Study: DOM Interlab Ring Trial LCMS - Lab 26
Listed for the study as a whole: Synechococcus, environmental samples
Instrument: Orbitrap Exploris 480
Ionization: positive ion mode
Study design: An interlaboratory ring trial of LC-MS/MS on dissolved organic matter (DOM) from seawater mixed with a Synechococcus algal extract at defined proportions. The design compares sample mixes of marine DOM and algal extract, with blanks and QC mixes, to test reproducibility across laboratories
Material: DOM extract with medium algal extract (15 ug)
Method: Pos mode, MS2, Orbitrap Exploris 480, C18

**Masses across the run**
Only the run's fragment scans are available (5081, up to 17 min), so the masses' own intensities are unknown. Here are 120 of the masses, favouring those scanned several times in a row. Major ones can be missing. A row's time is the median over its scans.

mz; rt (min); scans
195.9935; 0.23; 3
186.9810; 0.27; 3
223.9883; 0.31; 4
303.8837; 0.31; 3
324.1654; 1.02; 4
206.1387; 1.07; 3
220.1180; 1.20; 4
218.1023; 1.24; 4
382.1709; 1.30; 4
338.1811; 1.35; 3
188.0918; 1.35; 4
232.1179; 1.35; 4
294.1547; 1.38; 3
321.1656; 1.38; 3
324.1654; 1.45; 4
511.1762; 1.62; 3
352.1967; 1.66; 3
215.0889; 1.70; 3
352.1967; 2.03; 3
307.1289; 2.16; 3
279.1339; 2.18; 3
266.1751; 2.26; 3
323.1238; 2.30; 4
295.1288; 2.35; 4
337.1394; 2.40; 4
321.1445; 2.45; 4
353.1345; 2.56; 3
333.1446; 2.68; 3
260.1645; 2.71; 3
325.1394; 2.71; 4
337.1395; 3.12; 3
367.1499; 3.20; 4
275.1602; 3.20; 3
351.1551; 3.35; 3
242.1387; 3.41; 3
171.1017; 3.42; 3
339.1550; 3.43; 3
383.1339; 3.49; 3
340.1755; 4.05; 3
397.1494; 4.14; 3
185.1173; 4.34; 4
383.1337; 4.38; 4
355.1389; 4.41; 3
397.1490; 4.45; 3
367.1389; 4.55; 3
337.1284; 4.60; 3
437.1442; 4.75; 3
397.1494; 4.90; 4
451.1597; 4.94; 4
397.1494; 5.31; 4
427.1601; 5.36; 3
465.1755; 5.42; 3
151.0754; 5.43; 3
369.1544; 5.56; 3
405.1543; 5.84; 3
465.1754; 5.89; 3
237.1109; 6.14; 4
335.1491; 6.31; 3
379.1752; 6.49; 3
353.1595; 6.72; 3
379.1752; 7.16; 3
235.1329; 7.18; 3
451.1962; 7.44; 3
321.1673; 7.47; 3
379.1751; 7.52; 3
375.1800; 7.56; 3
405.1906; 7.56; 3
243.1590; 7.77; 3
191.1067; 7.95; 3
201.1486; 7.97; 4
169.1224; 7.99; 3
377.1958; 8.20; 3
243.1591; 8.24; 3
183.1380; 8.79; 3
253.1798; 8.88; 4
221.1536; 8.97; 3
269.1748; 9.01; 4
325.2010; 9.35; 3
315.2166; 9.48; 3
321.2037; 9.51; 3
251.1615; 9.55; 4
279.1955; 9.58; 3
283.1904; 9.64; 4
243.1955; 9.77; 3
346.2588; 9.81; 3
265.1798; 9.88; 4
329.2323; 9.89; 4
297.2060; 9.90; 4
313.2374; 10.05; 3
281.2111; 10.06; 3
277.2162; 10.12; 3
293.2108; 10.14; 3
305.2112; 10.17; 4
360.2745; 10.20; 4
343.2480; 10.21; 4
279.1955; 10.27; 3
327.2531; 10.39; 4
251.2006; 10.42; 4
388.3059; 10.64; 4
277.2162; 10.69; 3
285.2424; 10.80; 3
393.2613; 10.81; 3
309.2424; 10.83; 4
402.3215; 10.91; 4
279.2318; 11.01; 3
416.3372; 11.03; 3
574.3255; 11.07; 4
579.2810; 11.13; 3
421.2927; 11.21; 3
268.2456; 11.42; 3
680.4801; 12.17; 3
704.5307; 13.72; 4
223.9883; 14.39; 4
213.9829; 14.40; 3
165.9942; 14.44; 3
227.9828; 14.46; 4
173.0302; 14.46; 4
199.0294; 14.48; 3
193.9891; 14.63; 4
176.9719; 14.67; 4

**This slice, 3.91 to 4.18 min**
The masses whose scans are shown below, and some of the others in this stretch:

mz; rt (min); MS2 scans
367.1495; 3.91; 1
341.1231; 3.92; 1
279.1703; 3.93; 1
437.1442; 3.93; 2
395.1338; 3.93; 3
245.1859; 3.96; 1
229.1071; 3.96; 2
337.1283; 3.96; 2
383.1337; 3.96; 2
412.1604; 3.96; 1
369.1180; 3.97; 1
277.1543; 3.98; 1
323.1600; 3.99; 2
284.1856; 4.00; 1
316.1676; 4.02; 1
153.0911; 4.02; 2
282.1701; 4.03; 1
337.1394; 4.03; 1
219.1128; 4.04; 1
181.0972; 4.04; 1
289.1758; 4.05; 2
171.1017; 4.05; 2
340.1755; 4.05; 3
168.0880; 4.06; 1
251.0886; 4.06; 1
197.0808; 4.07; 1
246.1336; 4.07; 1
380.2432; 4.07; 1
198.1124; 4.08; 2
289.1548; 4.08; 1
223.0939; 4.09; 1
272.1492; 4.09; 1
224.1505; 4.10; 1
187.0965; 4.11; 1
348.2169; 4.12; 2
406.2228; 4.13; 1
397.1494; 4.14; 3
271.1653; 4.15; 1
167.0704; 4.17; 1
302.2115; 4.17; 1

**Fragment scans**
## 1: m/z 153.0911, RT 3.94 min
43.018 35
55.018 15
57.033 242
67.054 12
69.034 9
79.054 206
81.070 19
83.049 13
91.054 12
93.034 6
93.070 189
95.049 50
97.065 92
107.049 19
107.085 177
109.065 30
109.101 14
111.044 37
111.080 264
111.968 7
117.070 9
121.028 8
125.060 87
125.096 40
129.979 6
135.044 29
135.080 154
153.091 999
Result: Composition C9H13O2+; not identified further. (p = 1.00).
Assigned peaks:
43.018 C2H3O+ (loss of C7H10O)
55.018 C3H3O+ (loss of C6H10O)
57.033 C3H5O+ (loss of C6H8O)
67.054 C5H7+ (loss of C4H6O2)
79.054 C6H7+ (loss of C3H6O2)
81.070 C6H9+ (loss of C3H4O2)
83.049 C5H7O+ (loss of C4H6O)
91.054 C7H7+ (loss of C2H6O2)
93.070 C7H9+ (loss of C2H4O2)
95.049 C6H7O+ (loss of C3H6O)
97.065 C6H9O+ (loss of C3H4O)
107.049 C7H7O+ (loss of C2H6O)
107.085 C8H11+ (loss of CH2O2)
109.065 C7H9O+ (loss of C2H4O)
109.101 C8H13+ (loss of CO2)
111.044 C6H7O2+ (loss of C3H6)
111.080 C7H11O+ (loss of C2H2O)
125.060 C7H9O2+ (loss of C2H4)
125.096 C8H13O+ (loss of CO)
135.080 C9H11O+ (loss of H2O)
153.091 C9H13O2+ (precursor)

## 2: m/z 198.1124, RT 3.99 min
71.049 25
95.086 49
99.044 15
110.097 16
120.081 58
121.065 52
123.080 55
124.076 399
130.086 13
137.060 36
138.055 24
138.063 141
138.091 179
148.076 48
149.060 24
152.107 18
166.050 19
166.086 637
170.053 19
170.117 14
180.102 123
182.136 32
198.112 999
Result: Composition C10H16NO3+; not identified further. (p = 1.00).
Assigned peaks:
95.086 C7H11+ (loss of C3H5NO3)
120.081 C8H10N+ (loss of C2H6O3)
121.065 C8H9O+ (loss of C2H7NO2)
123.080 C8H11O+ (loss of C2H5NO2)
124.076 C7H10NO+ (loss of C3H6O2)
137.060 C8H9O2+ (loss of C2H7NO)
138.091 C8H12NO+ (loss of C2H4O2)
148.076 C9H10NO+
166.086 C9H12NO2+ (loss of CH4O)
180.102 C10H14NO2+ (loss of H2O)
198.112 C10H16NO3+ (precursor)

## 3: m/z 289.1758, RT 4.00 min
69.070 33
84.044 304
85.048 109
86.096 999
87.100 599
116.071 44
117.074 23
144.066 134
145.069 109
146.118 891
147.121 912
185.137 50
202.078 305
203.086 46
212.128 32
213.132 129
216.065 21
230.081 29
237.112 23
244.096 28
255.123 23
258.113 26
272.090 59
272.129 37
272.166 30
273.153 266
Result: Ion C13H25N2O5+, likely [M+H]+ of C13H24N2O5; structure open. Some main peaks are unassigned, so the spectrum may be mixed.

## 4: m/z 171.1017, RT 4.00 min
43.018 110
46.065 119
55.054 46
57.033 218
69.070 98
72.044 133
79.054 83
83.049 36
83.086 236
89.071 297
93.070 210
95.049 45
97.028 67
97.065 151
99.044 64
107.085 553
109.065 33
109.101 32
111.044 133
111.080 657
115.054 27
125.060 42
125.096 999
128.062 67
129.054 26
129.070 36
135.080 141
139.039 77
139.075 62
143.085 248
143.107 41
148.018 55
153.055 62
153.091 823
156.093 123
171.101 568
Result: Ion C9H15O3+, likely [M+H]+ of C9H14O3; structure open. (p = 0.89).
Assigned peaks:
43.018 C2H3O+ (loss of C7H12O2)
55.054 C4H7+ (loss of C5H8O3)
57.033 C3H5O+ (loss of C6H10O2)
69.070 C5H9+ (loss of C4H6O3)
79.054 C6H7+ (loss of C3H8O3)
83.086 C6H11+ (loss of C3H4O3)
93.070 C7H9+ (loss of C2H6O3)
95.049 C6H7O+ (loss of C3H8O2)
97.028 C5H5O2+ (loss of C4H10O)
97.065 C6H9O+ (loss of C3H6O2)
99.044 C5H7O2+ (loss of C4H8O)
107.085 C8H11+ (loss of CH2O2 + H2O)
111.044 C6H7O2+ (loss of C3H8O)
111.080 C7H11O+ (loss of C2H4O2)
125.060 C7H9O2+ (loss of C2H6O)
125.096 C8H13O+ (loss of CH2O2)
135.080 C9H11O+ (loss of 2 H2O)
139.075 C8H11O2+ (loss of CH4O)
143.107 C8H15O2+ (loss of CO)
153.091 C9H13O2+ (loss of H2O)
171.101 C9H15O3+ (precursor)

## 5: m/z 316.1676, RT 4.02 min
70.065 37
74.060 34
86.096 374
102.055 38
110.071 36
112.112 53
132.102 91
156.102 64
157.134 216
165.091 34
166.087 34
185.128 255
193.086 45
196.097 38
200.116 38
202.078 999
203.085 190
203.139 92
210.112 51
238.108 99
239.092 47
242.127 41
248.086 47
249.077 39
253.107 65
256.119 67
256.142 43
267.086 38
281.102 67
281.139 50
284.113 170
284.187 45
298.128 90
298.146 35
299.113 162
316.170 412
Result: Low-mass fragments fit 157.134 C8H17N2O+, 156.102 C8H14NO2+, 132.102 C6H14NO2+, 112.112 C7H14N+, 86.096 C5H12N+.

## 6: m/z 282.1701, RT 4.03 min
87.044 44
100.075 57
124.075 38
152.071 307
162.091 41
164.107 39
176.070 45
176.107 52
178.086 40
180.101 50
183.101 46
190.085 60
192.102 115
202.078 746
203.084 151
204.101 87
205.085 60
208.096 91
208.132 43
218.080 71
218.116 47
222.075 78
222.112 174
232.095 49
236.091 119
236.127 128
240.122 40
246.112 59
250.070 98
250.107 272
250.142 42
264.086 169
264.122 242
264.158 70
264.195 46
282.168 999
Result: Tentative composition C15H24NO4+.

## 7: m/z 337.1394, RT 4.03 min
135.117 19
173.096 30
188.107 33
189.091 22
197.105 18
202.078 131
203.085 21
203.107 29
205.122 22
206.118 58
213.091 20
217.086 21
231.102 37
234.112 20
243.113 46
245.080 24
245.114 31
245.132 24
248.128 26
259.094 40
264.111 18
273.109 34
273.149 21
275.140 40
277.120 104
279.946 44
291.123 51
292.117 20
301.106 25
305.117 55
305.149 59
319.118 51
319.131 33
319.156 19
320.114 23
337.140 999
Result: Tentative composition C16H21N2O6+. The call may need more than this one scan.

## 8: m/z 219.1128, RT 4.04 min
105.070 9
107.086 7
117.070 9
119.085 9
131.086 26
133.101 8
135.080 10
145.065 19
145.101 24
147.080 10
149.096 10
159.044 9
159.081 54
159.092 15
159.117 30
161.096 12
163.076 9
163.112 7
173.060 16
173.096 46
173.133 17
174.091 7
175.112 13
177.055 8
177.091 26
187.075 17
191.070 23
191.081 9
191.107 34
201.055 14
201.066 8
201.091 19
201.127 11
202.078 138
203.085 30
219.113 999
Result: Tentative composition C12H15N2O2+.

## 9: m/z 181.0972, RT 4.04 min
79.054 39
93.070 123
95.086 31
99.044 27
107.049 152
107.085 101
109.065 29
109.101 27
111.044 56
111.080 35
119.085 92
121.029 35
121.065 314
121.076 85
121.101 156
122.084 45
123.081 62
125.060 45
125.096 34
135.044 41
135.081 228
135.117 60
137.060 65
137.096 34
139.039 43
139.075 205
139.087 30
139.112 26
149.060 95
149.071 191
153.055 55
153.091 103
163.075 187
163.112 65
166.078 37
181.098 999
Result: Composition C9H13N2O2+; not identified further. (p = 0.99).
Assigned peaks:
79.054 C6H7+ (loss of C3H6N2O2)
93.070 C7H9+ (loss of C2H4N2O2)
95.086 C7H11+ (loss of C2H2N2O2)
99.044 C5H7O2+ (loss of C4H6N2)
107.049 C7H7O+ (loss of C2H6N2O)
107.085 C8H11+ (loss of CH2N2O2)
109.065 C7H9O+ (loss of C2H4N2O)
109.101 C8H13+ (loss of CN2O2)
111.044 C6H7O2+ (loss of C3H6N2)
111.080 C7H11O+ (loss of C2H2N2O)
121.029 C7H5O2+ (loss of C2H8N2)
121.065 C8H9O+ (loss of CH4N2O)
121.076 C7H9N2+ (loss of C2H4O2)
122.084 C7H10N2+•
123.081 C8H11O+ (loss of CH2N2O)
125.060 C7H9O2+ (loss of C2H4N2)
125.096 C8H13O+ (loss of CN2O)
135.044 C8H7O2+ (loss of CH6N2)
137.060 C8H9O2+ (loss of CH4N2)
139.075 C8H11O2+ (loss of CH2N2)
139.087 C7H11N2O+ (loss of C2H2O)
149.071 C8H9N2O+ (loss of CH4O)
181.098 C9H13N2O2+ (precursor)

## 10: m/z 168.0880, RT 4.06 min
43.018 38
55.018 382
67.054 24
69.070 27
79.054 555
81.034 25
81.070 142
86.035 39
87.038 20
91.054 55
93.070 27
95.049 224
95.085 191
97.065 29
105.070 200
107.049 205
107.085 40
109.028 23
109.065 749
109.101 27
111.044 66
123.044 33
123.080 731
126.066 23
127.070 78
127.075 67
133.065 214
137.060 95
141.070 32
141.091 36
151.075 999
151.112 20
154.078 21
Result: Composition C6H10N5O+; not identified further. This scan alone may not settle the call.

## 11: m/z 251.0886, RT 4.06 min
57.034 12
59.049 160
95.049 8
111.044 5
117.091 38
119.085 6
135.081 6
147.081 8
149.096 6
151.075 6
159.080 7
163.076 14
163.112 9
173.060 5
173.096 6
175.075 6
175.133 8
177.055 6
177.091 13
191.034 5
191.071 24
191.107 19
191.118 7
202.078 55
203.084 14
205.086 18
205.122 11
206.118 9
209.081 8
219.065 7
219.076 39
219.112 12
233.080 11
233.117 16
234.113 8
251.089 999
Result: Tentative composition C11H16NaO5+. This ion alone may not settle the call. (p = 0.80).
Assigned peaks:
57.034 C3H5O+ (loss of C8H11NaO4)
59.049 C3H7O+ (loss of C8H9NaO4)
95.049 C6H7O+ (loss of C5H9NaO4)
117.091 C6H13O2+ (loss of C5H3NaO3)
147.081 C10H11O+
159.080 C11H11O+
163.076 C10H11O2+
177.055 C10H9O3+
177.091 C11H13O2+
191.071 C11H11O3+
209.081 C11H13O4+
251.089 C11H16NaO5+ (precursor)

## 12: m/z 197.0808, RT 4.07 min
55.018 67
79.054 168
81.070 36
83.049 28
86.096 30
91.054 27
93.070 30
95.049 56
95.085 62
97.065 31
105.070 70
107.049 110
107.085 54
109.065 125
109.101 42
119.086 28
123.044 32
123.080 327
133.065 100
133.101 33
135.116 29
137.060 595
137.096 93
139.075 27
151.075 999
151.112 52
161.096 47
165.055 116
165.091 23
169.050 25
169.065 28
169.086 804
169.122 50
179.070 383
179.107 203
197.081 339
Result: Composition C10H13O4+; not identified further. (p = 1.00).
Assigned peaks:
55.018 C3H3O+ (loss of C7H10O3)
79.054 C6H7+ (loss of C4H6O4)
95.049 C6H7O+ (loss of C4H6O3)
95.085 C7H11+ (loss of C3H2O4)
105.070 C8H9+ (loss of C2H4O4)
107.049 C7H7O+ (loss of C3H6O3)
107.085 C8H11+ (loss of C2H2O4)
109.065 C7H9O+ (loss of C3H4O3)
109.101 C8H13+ (loss of C2O4)
123.080 C8H11O+ (loss of C2H2O3)
133.065 C9H9O+ (loss of CH2O2 + H2O)
137.060 C8H9O2+ (loss of C2H4O2)
151.075 C9H11O2+ (loss of CH2O2)
165.055 C9H9O3+ (loss of CH4O)
169.086 C9H13O3+ (loss of CO)
179.070 C10H11O3+ (loss of H2O)
197.081 C10H13O4+ (precursor)

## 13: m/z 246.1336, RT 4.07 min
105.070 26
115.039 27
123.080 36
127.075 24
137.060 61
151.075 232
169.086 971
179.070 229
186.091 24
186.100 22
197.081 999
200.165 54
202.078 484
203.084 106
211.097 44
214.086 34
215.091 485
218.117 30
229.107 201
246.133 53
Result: Ion C11H20NO5+, likely [M+NH4]+ of C11H16O5; structure open. (p = 0.96).
Assigned peaks:
137.060 C8H9O2+
151.075 C9H11O2+
169.086 C9H13O3+ (loss of C2H7NO2)
179.070 C10H11O3+
197.081 C10H13O4+
211.097 C11H15O4+ (loss of H2O + NH3)
215.091 C10H15O5+ (loss of CH5N)
229.107 C11H17O5+ (loss of NH3)
246.133 C11H20NO5+ (precursor)

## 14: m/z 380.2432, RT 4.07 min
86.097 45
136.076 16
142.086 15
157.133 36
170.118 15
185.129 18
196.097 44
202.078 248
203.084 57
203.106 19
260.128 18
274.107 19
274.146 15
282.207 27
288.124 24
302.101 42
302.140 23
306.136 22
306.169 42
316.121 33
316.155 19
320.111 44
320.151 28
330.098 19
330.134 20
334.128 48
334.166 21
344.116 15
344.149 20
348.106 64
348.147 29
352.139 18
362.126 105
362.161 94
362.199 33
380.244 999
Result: Tentative composition C21H34NO5+.

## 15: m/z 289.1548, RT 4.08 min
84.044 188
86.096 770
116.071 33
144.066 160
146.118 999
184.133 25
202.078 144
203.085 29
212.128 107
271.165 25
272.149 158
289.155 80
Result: Ion C16H21N2O3+, likely [M+H]+ of C16H20N2O3; structure open. (p = 0.75).
Assigned peaks:
84.044 C4H6NO+
86.096 C5H12N+
144.066 C6H10NO3+ (loss of C10H11N)
146.118 C7H16NO2+ (loss of C9H5NO)
212.128 C11H18NO3+ (loss of C5H3N)
289.155 C16H21N2O3+ (precursor)

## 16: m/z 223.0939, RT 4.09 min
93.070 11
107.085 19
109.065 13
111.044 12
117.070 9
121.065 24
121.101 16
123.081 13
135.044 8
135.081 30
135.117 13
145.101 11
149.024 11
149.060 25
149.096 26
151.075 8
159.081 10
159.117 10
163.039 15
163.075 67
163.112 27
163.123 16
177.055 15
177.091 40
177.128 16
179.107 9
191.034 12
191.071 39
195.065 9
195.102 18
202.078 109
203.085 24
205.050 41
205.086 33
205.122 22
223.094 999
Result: Ion C10H16NaO4+, likely [M+Na]+ of C10H16O4; structure open.

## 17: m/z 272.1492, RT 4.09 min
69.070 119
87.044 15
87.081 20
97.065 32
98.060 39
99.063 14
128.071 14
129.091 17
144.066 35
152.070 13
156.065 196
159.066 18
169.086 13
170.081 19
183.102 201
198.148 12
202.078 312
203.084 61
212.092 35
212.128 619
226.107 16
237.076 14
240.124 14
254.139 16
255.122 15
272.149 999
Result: Elutes with scan 3, and the two masses fit one molecule, C13H24N2O5, as [M+H]+ there and [M+H-NH3]+ here. So this ion is probably C13H22NO5+.
Assigned peaks:
69.070 C5H9+
97.065 C6H9O+ (loss of C7H13NO4)
98.060 C5H8NO+ (loss of C8H14O4)
144.066 C6H10NO3+ (loss of C7H12O2)
156.065 C7H10NO3+ (loss of C6H12O2)
183.102 C10H15O3+ (loss of C3H7NO2)
212.092 C10H14NO4+ (loss of C3H8O)
212.128 C11H18NO3+ (loss of C2H4O2)
272.149 C13H22NO5+ (precursor)

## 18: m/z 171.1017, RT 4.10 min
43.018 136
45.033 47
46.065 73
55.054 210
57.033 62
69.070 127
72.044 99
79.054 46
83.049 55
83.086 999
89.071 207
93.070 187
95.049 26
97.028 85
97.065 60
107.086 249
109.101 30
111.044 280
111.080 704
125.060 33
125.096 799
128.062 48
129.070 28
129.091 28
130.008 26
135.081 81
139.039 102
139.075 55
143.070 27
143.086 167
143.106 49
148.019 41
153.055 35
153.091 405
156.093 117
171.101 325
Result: Composition C9H15O3+; not identified further. (p = 1.00).
Assigned peaks:
43.018 C2H3O+ (loss of C7H12O2)
45.033 C2H5O+ (loss of C7H10O2)
55.054 C4H7+ (loss of C5H8O3)
57.033 C3H5O+ (loss of C6H10O2)
69.070 C5H9+ (loss of C4H6O3)
79.054 C6H7+ (loss of C3H8O3)
83.049 C5H7O+ (loss of C4H8O2)
83.086 C6H11+ (loss of C3H4O3)
93.070 C7H9+ (loss of C2H6O3)
97.028 C5H5O2+ (loss of C4H10O)
97.065 C6H9O+ (loss of C3H6O2)
107.086 C8H11+ (loss of CH2O2 + H2O)
111.044 C6H7O2+ (loss of C3H8O)
111.080 C7H11O+ (loss of C2H4O2)
125.096 C8H13O+ (loss of CH2O2)
135.081 C9H11O+ (loss of 2 H2O)
139.075 C8H11O2+ (loss of CH4O)
143.106 C8H15O2+ (loss of CO)
153.091 C9H13O2+ (loss of H2O)
171.101 C9H15O3+ (precursor)

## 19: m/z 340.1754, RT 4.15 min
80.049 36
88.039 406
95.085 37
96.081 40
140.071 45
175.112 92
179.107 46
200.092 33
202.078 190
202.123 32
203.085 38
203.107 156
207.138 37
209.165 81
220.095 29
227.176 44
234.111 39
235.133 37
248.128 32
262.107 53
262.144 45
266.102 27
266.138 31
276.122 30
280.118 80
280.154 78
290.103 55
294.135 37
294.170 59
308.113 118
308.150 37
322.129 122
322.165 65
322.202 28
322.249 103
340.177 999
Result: Ion C17H26NO6+, likely [M+H]+ of C17H25NO6; structure open. (p = 0.83).
Assigned peaks:
80.049 C5H6N+
88.039 C3H6NO2+
95.085 C7H11+
96.081 C6H10N+
140.071 C7H10NO2+
175.112 C12H15O+ (loss of C5H11NO5)
179.107 C11H15O2+ (loss of C6H11NO4)
200.092 C9H14NO4+ (loss of C8H12O2)
202.123 C13H16NO+ (loss of C4H10O5)
203.107 C13H15O2+ (loss of C4H11NO4)
207.138 C13H19O2+ (loss of C4H7NO4)
235.133 C14H19O3+ (loss of C3H7NO3)
248.128 C14H18NO3+ (loss of C3H8O3)
262.107 C14H16NO4+
262.144 C15H20NO3+ (loss of C2H6O3)
266.102 C13H16NO5+ (loss of C4H10O)
266.138 C14H20NO4+ (loss of C3H6O2)
280.118 C14H18NO5+ (loss of C3H8O)
280.154 C15H22NO4+ (loss of C2H4O2)
294.170 C16H24NO4+ (loss of CH2O2)
308.150 C16H22NO5+ (loss of CH4O)
322.165 C17H24NO5+ (loss of H2O)
340.177 C17H26NO6+ (precursor)

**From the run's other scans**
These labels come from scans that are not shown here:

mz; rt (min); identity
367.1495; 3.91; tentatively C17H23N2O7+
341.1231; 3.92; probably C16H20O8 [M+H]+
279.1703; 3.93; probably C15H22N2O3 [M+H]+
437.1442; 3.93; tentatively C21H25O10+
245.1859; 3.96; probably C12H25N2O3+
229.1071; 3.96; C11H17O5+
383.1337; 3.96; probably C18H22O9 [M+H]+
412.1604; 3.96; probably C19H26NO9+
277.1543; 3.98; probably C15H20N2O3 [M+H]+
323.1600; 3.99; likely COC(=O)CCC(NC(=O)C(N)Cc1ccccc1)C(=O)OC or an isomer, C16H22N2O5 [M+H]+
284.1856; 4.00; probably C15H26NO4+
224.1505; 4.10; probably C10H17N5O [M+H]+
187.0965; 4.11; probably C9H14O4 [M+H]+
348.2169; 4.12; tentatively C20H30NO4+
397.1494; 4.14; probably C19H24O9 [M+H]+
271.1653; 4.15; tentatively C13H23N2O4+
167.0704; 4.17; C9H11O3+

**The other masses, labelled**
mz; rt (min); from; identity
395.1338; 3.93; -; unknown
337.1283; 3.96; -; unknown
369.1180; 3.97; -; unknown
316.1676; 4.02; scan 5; unknown
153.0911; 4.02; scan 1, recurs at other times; C9H13O2+ (perhaps background, or a peak's tail)
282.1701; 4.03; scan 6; tentatively C15H24NO4+
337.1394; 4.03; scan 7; tentatively C16H21N2O6+
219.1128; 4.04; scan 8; tentatively C12H15N2O2+
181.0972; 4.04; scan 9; C9H13N2O2+
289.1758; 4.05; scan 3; probably C13H24N2O5 [M+H]+ (the spectrum may be mixed)
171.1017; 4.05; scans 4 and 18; probably C9H14O3 [M+H]+
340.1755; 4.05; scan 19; probably C17H25NO6 [M+H]+
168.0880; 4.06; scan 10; probably C6H10N5O+
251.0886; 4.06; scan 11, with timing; probably [M+Na]+ of the molecule that gives 246.1336 (C11H16O5)
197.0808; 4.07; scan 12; C10H13O4+
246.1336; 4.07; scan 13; probably C11H16O5 [M+NH4]+
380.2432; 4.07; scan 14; tentatively C21H34NO5+
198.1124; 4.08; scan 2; C10H16NO3+
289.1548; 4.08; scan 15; probably C16H20N2O3 [M+H]+
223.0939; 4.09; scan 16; probably C10H16O4 [M+Na]+
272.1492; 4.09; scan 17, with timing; probably [M+H-NH3]+ of the molecule that gives 289.1758 (C13H24N2O5)
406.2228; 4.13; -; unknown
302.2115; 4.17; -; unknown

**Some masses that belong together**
- At 4.05 min, 2 masses probably come from one molecule, C13H24N2O5: 289.1758 [M+H]+ and 272.1492 [M+H-NH3]+.
- At 4.07 min, 2 masses probably come from one molecule, C11H16O5: 246.1336 [M+NH4]+ and 251.0886 [M+Na]+.